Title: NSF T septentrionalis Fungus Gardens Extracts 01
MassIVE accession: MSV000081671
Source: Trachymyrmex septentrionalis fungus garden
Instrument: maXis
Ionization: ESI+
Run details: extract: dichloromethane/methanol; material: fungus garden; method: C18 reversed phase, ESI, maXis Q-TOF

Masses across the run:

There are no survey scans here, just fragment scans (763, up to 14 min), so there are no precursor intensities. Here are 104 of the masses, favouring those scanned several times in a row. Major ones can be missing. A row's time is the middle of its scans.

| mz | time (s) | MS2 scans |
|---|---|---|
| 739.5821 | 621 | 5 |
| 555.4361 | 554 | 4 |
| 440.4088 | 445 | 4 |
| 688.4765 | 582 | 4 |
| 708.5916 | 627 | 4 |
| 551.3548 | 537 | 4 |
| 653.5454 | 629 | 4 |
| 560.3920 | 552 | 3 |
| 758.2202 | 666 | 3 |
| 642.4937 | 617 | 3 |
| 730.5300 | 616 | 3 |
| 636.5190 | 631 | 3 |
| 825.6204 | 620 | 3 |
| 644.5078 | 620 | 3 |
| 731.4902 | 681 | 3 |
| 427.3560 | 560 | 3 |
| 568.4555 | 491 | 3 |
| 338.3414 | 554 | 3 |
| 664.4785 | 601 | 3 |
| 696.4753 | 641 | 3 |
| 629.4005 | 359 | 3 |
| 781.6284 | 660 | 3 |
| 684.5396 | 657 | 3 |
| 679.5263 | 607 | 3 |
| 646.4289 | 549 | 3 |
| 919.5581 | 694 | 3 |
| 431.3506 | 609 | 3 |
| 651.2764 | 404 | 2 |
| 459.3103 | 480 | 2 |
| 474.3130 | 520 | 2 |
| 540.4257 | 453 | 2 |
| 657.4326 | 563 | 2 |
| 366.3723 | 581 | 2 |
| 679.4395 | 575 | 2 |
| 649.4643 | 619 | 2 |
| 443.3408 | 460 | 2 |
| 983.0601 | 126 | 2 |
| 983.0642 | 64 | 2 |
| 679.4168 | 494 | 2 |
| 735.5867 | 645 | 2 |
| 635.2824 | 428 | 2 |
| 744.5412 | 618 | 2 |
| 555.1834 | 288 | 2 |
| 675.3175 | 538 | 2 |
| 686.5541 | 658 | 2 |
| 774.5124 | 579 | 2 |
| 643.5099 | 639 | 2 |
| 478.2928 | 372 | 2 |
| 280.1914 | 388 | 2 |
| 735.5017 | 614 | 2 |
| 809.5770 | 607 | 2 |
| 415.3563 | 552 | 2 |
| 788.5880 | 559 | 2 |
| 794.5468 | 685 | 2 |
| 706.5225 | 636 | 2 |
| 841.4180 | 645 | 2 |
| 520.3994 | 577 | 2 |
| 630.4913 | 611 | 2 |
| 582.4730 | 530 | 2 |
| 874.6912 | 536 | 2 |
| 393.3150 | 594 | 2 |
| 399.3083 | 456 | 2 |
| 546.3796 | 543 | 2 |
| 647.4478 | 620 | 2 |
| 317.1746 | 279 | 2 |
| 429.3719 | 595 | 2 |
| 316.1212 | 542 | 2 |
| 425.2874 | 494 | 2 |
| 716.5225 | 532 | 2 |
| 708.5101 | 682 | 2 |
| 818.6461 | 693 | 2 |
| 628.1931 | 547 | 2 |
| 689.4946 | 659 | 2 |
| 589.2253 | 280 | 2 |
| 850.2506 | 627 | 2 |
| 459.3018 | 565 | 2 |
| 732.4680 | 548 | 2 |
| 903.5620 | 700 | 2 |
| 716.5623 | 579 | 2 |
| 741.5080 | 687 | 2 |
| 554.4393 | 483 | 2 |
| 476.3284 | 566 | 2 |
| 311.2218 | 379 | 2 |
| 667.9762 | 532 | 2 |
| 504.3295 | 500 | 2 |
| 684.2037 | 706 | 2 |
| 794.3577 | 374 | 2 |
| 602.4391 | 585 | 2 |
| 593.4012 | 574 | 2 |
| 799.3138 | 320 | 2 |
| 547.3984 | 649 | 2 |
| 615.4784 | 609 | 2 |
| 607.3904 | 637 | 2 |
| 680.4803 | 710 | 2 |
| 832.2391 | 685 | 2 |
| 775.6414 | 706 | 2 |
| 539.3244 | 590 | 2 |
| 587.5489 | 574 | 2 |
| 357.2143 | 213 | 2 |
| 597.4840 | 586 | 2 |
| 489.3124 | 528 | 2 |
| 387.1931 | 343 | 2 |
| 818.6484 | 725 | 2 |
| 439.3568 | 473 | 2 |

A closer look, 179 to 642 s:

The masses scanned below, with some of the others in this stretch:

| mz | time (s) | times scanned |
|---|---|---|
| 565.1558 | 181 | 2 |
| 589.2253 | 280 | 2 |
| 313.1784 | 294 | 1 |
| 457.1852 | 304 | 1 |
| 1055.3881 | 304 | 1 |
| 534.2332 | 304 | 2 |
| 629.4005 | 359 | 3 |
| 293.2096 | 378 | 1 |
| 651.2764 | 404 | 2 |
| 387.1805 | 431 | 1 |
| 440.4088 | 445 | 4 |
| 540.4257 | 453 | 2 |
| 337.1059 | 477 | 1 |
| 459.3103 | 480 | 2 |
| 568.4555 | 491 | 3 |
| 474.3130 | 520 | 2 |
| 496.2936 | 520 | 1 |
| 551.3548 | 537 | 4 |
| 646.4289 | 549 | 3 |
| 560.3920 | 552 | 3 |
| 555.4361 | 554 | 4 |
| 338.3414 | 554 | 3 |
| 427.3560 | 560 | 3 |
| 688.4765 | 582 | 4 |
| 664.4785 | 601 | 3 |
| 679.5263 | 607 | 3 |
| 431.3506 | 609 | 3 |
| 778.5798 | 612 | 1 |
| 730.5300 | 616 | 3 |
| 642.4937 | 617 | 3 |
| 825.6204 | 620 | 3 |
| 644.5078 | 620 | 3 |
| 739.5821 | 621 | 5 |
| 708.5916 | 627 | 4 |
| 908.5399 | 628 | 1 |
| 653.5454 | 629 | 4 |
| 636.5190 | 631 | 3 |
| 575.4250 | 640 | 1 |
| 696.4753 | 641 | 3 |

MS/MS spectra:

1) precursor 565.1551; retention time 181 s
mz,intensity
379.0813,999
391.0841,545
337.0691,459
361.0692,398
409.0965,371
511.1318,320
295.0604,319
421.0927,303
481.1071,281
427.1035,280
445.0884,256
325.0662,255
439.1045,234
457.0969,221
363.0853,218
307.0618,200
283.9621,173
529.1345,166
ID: Composition C26H29O14+; not identified further.

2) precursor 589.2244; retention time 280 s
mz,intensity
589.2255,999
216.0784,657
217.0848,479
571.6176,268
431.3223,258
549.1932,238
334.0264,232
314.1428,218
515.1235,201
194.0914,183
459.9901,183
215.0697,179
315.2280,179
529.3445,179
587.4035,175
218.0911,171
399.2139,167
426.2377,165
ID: Tentative composition C28H38NaO12+. Estimated probability 0.88.
Peaks: 215.0697 C13H11O3+; 216.0784 C13H12O3+•; 217.0848 C13H13O3+; 218.0911 C11H15NaO3+•; 315.2280 C19H32NaO2+; 399.2139 C22H32NaO5+ (loss of C6H6O7); 549.1932 C25H34NaO12+ (loss of C3H4); 589.2255 C28H38NaO12+ (precursor)

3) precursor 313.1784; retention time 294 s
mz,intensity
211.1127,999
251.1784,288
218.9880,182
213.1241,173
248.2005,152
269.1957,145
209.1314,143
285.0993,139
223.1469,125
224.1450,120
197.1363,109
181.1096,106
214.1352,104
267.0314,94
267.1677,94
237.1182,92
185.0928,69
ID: Composition C20H25O3+; not identified further. This scan alone may not settle the call.

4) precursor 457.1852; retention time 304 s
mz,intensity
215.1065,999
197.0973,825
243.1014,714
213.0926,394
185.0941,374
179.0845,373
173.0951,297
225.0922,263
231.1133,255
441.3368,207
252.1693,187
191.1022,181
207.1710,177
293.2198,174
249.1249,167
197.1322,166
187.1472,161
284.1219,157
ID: Tentative composition C25H29O8+. This scan alone may not settle the call.

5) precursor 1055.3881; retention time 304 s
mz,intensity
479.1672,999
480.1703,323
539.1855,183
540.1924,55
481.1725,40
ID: Tentative composition C54H64NaO20+. Estimated probability 0.54.

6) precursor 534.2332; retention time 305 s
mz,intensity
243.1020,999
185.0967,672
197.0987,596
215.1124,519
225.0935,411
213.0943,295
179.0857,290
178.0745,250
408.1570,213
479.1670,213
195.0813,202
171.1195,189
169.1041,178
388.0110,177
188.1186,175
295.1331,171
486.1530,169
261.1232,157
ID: Tentative composition C27H36NO10+. This scan alone may not settle the call. Much of the strong signal is not assigned to this ion.

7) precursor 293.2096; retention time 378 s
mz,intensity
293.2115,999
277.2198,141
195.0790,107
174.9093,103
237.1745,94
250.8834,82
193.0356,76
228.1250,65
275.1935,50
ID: Tentative composition C18H29O3+. This scan alone may not settle the call.

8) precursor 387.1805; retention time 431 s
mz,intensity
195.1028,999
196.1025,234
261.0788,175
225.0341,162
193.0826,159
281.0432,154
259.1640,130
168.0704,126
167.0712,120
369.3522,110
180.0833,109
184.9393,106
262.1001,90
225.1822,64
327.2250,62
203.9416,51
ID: Tentative composition C22H27O6+. This scan alone may not settle the call. Much of the strong signal is not assigned to this ion.

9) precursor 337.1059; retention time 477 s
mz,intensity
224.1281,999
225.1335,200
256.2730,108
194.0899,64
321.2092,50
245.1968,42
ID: Tentative formulas, best first: C15H18ClN4O3+ 0.10.

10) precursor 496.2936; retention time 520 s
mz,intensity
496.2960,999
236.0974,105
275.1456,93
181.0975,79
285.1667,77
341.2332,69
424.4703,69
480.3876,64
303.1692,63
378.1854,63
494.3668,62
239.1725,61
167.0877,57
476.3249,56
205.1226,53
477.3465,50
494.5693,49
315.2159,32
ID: Tentative composition C28H44NNaO3P+. This ion alone may not settle the call.

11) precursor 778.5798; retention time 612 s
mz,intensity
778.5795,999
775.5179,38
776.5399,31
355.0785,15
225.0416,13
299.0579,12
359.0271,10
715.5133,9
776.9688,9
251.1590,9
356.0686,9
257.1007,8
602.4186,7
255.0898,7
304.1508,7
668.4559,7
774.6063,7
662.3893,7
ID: Composition C43H81NNaO9+; not identified further. This ion alone may not settle the call.

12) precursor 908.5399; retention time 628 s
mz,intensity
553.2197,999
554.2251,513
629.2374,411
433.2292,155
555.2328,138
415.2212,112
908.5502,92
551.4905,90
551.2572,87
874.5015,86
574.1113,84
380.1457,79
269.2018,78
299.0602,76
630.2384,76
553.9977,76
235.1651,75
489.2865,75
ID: Tentative composition C55H72N4NaO6+. What was isolated is the M+1 isotope of that ion. Estimated probability 0.67.

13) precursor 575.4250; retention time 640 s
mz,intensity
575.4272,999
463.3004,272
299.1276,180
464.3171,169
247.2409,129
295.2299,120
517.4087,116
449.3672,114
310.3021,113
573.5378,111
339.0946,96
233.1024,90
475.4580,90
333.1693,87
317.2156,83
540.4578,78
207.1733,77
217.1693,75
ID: Tentative composition C33H60NaO6+. This scan alone may not settle the call.

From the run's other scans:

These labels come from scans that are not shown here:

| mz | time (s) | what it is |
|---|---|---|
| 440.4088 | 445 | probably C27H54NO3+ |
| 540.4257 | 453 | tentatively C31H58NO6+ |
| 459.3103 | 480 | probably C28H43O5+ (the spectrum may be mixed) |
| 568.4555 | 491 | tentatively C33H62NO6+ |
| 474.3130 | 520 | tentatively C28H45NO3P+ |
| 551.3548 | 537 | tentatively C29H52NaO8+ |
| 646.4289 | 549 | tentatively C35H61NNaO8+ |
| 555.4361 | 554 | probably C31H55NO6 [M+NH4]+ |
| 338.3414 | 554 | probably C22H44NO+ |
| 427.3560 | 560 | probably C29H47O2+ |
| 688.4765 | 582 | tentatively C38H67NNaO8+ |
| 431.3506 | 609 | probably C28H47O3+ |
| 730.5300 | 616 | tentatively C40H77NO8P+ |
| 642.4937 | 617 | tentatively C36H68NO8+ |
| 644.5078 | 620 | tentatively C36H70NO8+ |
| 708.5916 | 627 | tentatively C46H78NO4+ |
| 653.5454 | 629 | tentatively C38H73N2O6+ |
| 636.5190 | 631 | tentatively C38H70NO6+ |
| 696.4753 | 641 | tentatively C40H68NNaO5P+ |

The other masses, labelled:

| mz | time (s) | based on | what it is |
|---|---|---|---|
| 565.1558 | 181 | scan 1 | probably C26H29O14+ |
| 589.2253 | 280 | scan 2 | tentatively C28H38NaO12+ |
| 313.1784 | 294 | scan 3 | probably C20H25O3+ |
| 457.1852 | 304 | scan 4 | tentatively C25H29O8+ |
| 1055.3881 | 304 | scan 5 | tentatively C54H64NaO20+ |
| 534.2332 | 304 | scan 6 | tentatively C27H36NO10+ (the spectrum may be mixed) |
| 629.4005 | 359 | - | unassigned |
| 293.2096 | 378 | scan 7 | tentatively C18H29O3+ |
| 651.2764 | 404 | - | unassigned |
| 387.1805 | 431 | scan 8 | tentatively C22H27O6+ (the spectrum may be mixed) |
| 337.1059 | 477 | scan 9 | unassigned |
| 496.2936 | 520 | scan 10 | tentatively C28H44NNaO3P+ |
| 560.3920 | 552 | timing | probably [M+Na]+ of the molecule that gives 555.4361 (C31H55NO6) |
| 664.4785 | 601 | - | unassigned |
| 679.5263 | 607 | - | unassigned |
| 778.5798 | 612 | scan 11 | probably C43H81NNaO9+ |
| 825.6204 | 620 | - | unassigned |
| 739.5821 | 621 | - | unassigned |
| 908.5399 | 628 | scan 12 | perhaps an isotope peak of C55H72N4NaO6+ |
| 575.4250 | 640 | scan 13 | tentatively C33H60NaO6+ |

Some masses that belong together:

- At 554 s, 2 masses probably come from one molecule, C31H55NO6: 555.4361 [M+NH4]+ and 560.3920 [M+Na]+.